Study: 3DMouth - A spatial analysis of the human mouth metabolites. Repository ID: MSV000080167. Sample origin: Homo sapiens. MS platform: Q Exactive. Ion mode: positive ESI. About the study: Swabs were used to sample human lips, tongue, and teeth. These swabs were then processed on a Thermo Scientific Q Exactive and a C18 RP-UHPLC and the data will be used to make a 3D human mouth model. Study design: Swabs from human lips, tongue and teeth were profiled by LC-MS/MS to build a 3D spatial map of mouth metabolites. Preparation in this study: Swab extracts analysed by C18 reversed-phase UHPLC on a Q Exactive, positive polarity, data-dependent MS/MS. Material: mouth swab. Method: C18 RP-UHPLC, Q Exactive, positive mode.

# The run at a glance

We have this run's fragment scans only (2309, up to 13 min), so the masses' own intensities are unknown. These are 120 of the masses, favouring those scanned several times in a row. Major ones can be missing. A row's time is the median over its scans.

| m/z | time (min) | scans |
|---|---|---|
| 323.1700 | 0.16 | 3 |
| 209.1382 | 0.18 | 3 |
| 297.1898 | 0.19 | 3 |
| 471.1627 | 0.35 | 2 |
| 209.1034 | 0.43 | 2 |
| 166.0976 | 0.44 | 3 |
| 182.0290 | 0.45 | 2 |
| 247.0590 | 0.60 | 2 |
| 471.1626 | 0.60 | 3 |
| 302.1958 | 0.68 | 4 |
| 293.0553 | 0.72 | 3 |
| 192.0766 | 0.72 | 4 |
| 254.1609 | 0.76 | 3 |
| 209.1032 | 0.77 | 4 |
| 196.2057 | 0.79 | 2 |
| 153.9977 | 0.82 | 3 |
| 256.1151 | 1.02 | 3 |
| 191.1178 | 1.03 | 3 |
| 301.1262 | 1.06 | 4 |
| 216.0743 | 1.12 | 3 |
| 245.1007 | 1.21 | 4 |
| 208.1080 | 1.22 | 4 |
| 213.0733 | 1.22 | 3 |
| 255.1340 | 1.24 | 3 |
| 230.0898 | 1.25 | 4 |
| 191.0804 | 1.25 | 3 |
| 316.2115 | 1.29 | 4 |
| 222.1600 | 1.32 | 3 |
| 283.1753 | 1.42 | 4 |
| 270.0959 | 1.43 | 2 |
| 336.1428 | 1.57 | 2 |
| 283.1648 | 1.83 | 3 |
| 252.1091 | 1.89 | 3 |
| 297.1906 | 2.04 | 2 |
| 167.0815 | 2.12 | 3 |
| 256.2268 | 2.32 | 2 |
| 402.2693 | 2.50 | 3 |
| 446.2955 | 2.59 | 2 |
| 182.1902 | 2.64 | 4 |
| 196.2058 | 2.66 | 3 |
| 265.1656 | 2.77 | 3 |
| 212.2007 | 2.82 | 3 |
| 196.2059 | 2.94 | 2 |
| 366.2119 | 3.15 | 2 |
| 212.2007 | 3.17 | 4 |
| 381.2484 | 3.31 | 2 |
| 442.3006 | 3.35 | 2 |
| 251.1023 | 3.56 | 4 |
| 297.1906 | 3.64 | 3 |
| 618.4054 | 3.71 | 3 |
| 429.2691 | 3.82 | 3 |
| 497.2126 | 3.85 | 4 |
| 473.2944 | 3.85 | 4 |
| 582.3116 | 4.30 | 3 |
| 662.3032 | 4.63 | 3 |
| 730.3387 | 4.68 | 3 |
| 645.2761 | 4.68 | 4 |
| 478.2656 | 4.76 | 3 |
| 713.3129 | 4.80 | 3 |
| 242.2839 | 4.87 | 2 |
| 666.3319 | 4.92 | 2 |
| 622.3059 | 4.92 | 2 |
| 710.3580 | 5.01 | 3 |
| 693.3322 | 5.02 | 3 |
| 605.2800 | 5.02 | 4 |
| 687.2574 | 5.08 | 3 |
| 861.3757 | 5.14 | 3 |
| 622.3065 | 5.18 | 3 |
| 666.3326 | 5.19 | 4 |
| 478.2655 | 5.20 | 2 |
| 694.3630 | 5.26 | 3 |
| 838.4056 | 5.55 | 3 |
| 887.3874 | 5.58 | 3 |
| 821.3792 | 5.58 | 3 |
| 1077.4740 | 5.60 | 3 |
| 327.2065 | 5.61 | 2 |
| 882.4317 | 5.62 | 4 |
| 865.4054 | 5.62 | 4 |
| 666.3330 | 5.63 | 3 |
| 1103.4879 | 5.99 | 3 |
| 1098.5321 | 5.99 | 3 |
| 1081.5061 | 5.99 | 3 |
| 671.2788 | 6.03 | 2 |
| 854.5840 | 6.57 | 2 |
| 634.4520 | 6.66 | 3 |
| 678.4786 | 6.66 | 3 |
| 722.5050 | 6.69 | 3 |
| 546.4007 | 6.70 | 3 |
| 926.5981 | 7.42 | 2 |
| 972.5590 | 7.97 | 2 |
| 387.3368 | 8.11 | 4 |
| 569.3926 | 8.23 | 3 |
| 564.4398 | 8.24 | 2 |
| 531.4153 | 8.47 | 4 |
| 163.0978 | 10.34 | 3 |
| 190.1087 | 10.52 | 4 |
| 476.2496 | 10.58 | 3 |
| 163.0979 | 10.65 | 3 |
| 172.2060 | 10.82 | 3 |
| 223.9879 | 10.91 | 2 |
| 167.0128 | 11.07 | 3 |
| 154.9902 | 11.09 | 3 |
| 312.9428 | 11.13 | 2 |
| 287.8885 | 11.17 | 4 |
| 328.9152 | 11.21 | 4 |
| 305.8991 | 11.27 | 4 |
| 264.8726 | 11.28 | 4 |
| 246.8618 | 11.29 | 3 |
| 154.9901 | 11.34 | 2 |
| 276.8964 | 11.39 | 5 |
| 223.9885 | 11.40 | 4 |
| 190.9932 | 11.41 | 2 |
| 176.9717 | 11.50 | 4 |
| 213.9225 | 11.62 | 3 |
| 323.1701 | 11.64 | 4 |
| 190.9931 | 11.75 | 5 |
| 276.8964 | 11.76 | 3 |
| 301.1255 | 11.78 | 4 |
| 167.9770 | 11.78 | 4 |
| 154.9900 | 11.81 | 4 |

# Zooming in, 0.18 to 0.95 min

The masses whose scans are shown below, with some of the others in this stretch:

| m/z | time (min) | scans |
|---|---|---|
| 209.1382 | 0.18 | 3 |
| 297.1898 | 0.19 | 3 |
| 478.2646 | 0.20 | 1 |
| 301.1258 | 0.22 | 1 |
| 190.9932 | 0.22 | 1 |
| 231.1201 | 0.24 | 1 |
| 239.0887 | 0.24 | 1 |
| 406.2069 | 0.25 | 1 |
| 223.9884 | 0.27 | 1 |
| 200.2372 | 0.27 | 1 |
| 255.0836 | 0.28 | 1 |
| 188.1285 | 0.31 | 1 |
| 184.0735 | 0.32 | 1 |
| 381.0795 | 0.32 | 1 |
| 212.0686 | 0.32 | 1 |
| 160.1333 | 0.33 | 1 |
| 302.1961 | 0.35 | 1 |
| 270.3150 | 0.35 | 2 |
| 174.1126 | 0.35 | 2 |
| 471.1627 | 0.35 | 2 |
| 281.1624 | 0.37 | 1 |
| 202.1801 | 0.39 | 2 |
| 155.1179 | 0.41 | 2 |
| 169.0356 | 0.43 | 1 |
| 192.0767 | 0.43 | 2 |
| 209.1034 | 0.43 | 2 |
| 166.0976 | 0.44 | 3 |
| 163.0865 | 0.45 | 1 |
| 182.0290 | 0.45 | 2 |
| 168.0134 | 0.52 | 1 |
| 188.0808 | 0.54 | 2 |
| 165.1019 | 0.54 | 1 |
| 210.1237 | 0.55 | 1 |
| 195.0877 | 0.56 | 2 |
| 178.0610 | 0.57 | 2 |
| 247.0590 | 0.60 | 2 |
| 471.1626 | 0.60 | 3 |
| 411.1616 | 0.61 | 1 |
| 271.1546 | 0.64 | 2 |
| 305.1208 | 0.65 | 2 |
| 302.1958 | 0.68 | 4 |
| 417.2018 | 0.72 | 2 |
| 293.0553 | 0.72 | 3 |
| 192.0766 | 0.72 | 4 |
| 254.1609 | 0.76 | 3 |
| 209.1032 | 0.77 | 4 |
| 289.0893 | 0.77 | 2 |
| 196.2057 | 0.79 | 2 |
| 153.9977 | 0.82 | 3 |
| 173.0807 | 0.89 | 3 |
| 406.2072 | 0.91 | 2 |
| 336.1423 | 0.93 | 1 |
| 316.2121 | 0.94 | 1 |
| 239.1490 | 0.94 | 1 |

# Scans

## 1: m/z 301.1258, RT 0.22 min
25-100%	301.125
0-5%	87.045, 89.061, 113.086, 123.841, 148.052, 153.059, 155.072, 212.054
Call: Tentative composition C12H22NaO7+. A better scan would help confirm this. Estimated probability 0.77.
Fragment ions: 87.045 C4H7O2+; 89.061 C4H9O2+; 301.125 precursor

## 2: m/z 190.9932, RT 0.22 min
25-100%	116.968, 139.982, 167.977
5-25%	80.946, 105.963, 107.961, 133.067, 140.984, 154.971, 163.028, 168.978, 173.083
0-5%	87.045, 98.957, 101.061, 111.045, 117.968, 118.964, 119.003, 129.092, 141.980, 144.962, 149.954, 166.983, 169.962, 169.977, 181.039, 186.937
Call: Likely inorganic or metal-containing ion. Estimated probability 0.80.

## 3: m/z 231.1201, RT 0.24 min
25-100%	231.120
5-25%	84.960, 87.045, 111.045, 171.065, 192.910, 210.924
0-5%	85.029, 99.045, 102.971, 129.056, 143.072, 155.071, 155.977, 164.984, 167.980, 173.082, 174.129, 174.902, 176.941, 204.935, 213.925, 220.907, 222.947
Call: Tentative composition C9H20NaO5+. A better scan would help confirm this.

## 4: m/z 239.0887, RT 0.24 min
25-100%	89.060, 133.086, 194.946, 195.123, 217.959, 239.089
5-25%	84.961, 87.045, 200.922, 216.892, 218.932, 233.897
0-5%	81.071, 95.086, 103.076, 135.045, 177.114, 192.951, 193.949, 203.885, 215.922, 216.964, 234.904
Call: Tentative composition C10H16NaO5+. Another ion of the same compound would help confirm this.

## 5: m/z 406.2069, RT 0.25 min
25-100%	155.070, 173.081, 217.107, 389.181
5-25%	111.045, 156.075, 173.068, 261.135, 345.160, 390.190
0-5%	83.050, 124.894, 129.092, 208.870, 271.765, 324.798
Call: [M+NH4]+ of C18H28O9; a weak lead is 1,4,7,14,17-pentaoxacyclotricosane-8,13,18,23-tetrone, O=C1CCCCC(=O)OCCOC(=O)CCCCC(=O)OCCOCCO1 or something close to it. Estimated probability 0.53. Likely class: Carboxylic acids and derivatives.
Fragment ions: 83.050 C5H7O+; 111.045 C6H7O2+; 129.092 C7H13O2+; 173.081 C8H13O4+; 217.107 C10H17O5+; 261.135 C12H21O6+; 389.181 C18H29O9+ (loss of NH3)
Ranked candidates for C18H28O9 [M+NH4]+: 1,4,7,14,17-pentaoxacyclotricosane-8,13,18,23-tetrone, O=C1CCCCC(=O)OCCOC(=O)CCCCC(=O)OCCOCCO1, p=38%; not listed, p=62%

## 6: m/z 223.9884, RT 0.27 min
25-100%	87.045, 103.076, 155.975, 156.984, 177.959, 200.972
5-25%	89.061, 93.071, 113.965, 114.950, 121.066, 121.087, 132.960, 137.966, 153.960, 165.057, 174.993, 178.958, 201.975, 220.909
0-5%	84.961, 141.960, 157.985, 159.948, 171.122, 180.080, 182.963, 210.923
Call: Likely inorganic or metal-containing ion. Estimated probability 0.80.

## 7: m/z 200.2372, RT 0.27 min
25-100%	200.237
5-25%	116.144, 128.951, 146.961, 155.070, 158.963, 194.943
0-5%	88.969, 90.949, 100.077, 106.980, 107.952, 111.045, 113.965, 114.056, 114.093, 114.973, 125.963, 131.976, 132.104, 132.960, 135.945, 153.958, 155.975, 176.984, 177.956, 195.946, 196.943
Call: Tentative composition C13H30N+. A better scan would help confirm this.

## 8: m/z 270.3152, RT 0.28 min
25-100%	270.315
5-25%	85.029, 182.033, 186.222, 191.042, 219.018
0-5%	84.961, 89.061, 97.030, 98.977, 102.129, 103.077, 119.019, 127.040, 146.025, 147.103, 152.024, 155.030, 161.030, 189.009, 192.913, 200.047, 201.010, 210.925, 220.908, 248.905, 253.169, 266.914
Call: Tentative composition C18H40N+.

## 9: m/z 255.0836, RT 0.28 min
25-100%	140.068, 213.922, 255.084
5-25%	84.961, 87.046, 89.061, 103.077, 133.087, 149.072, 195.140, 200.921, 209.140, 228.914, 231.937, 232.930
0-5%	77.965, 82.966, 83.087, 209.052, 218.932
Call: Fragments with one fitting formula: 89.061 C4H9O2+, 87.046 C4H7O2+. Commonly read as 89.061 (polyethylene glycol unit), though other structures fit.

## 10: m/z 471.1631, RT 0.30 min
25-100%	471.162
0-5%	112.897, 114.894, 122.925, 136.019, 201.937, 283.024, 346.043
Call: Composition C20H32KO10+; not identified further. Another ion of the same compound would help confirm this.

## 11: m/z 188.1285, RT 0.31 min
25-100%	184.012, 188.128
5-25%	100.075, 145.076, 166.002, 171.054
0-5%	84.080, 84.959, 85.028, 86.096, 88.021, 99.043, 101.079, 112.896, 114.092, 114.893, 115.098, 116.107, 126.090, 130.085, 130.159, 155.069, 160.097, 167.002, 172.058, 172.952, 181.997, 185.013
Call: Tentative composition C9H18NO3+.

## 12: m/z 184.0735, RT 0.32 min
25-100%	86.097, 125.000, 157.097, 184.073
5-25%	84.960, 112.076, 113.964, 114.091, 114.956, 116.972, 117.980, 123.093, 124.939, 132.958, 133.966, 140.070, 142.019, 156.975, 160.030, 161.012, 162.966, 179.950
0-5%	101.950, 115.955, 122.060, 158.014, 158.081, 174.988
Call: Composition C5H15NO4P+; not identified further.

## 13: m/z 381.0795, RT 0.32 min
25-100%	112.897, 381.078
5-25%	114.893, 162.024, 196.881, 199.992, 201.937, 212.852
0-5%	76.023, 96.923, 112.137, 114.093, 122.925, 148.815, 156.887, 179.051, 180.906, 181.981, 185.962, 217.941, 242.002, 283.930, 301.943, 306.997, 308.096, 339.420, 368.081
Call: Likely inorganic or metal-containing ion. Estimated probability 0.80.

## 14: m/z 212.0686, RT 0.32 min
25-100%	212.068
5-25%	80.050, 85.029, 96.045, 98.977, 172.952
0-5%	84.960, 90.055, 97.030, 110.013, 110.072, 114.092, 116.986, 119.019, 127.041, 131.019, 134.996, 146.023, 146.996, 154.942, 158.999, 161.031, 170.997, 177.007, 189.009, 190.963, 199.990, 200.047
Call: Tentative composition C8H15KNO3+. Another ion of the same compound would help confirm this.

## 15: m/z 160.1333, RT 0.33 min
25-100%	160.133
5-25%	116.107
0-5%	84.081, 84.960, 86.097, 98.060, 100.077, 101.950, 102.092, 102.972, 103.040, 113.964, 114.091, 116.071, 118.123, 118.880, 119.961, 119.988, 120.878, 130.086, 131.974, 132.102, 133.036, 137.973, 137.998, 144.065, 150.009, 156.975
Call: Composition C8H18NO2+; not identified further.

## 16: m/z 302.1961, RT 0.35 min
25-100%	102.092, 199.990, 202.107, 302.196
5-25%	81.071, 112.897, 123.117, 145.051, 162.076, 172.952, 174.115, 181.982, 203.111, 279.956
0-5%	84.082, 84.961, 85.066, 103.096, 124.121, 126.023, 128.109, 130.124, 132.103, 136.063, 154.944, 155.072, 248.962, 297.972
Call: C15H28NO5+; most likely C15H27NO5 as [M+H]+. No structure assigned. Estimated probability 0.74.
Fragment ions: 81.071 C6H9+; 84.082 C5H10N+; 102.092 C5H12NO+; 123.117 C9H15+; 128.109 C7H14NO+; 132.103 C6H14NO2+; 145.051 C6H9O4+; 162.076 C6H12NO4+; 202.107 C9H16NO4+; 302.196 precursor

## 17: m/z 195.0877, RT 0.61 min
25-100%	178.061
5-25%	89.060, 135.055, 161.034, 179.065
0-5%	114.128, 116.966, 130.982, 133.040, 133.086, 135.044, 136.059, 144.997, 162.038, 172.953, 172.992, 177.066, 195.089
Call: Composition C8H11N4O2+; not identified further. Estimated probability 1.00.
Fragment ions: 135.055 C7H7N2O+ (loss of CH4N2O); 178.061 C8H8N3O2+ (loss of NH3); 195.089 precursor
Ranked candidates for C8H10N4O2 [M+H]+: [3-(carbamoylamino)phenyl]urea, NC(=O)Nc1cccc(NC(N)=O)c1, p=38%; 3-(2-carbamoylhydrazinyl)benzamide, NC(=O)NNc1cccc(C(N)=O)c1, p=4%; not listed, p=58%

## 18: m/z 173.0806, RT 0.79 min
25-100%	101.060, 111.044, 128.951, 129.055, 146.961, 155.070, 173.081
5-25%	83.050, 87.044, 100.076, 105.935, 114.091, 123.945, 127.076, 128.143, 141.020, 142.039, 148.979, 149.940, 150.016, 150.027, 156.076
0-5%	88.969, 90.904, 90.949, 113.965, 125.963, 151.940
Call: Composition C8H13O4+; not identified further. Possibly formed in the source. Estimated probability 0.99.
Fragment ions: 83.050 C5H7O+ (loss of C3H6O3); 87.044 C4H7O2+ (loss of C4H6O2); 101.060 C5H9O2+ (loss of C3H4O2); 111.044 C6H7O2+ (loss of C2H6O2); 127.076 C7H11O2+ (loss of CH2O2); 129.055 C6H9O3+ (loss of C2H4O); 173.081 precursor

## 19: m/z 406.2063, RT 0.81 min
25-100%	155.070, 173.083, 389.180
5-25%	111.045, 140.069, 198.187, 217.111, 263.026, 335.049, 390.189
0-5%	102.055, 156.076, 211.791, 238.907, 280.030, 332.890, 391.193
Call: Composition C18H32NO9+; not identified further. Estimated probability 0.99. Likely class: Carboxylic acids and derivatives.
Fragment ions: 111.045 C6H7O2+; 198.187 C12H24NO+; 389.180 C18H29O9+ (loss of NH3)

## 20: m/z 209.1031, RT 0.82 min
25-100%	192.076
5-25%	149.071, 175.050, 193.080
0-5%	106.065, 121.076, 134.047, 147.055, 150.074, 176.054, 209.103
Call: Composition C9H13N4O2+; not identified further. Estimated probability 1.00.
Fragment ions: 149.071 C8H9N2O+ (loss of CH4N2O); 192.076 C9H10N3O2+ (loss of NH3); 209.103 precursor

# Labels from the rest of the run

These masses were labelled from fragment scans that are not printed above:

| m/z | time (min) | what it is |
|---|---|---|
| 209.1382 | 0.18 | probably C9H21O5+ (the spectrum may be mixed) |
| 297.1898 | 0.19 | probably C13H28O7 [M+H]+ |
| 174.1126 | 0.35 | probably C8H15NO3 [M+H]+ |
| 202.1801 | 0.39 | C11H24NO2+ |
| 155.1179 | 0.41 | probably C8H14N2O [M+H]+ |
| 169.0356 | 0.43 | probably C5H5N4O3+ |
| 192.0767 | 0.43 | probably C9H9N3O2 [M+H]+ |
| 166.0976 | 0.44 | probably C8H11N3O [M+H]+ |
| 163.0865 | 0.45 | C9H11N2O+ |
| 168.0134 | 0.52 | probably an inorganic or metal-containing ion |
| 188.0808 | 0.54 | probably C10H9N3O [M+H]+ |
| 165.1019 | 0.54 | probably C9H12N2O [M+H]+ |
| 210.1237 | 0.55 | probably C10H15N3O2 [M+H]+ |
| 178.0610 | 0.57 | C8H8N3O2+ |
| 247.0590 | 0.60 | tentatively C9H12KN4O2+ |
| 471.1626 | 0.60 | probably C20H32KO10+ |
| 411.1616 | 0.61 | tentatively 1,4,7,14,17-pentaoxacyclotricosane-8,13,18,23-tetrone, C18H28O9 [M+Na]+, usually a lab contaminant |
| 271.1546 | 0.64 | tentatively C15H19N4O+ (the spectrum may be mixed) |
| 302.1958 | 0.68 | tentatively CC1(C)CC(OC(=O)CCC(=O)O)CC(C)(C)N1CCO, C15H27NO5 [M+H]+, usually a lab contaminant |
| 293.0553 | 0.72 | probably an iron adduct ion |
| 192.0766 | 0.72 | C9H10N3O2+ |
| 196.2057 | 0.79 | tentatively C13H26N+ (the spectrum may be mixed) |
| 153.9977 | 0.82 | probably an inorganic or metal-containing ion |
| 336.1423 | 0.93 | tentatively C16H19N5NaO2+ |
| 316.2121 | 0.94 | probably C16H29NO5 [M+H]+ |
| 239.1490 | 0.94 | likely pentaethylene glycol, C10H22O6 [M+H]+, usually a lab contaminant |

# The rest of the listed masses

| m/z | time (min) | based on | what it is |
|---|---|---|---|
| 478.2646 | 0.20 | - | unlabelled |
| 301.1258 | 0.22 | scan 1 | tentatively C12H22NaO7+ |
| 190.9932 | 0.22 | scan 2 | probably an inorganic or metal-containing ion |
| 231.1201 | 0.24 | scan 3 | tentatively C9H20NaO5+ |
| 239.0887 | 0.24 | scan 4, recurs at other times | tentatively C10H16NaO5+ (perhaps background, or a peak's tail) |
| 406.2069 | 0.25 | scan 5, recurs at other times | tentatively 1,4,7,14,17-pentaoxacyclotricosane-8,13,18,23-tetrone or an isomer, C18H28O9 [M+NH4]+, usually a lab contaminant (perhaps background, or a peak's tail) |
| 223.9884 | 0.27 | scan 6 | probably an inorganic or metal-containing ion |
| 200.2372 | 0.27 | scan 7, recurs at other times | tentatively C13H30N+ (perhaps background, or a peak's tail) |
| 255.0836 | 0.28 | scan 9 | unlabelled |
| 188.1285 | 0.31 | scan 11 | tentatively C9H18NO3+ |
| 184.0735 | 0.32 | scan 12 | probably C5H15NO4P+ |
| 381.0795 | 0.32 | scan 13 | probably an inorganic or metal-containing ion |
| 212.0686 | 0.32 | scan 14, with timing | probably [M+K]+ of the molecule that gives 174.1126 (C8H15NO3) |
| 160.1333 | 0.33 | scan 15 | probably C8H18NO2+ |
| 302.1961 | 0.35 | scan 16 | probably C15H27NO5 [M+H]+ |
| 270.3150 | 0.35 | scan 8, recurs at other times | tentatively C18H40N+ (perhaps background, or a peak's tail) |
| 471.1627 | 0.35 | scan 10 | probably C20H32KO10+ |
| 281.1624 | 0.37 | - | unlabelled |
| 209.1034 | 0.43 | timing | probably [M+NH4]+ of the molecule that gives 192.0767 (C9H9N3O2) |
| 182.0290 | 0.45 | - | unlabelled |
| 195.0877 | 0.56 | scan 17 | C8H11N4O2+ |
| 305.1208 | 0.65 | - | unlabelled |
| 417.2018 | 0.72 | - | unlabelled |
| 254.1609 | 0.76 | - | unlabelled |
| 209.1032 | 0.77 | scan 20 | C9H13N4O2+ |
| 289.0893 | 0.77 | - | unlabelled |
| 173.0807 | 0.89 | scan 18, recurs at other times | C8H13O4+ (perhaps background, or a peak's tail) |
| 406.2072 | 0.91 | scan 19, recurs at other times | C18H32NO9+ (perhaps background, or a peak's tail) |

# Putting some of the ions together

- At 0.35 min, 2 masses probably come from one molecule, C8H15NO3: 174.1126 [M+H]+ and 212.0686 [M+K]+.
- At 0.43 min, 2 masses probably come from one molecule, C9H9N3O2: 192.0767 [M+H]+ and 209.1034 [M+NH4]+.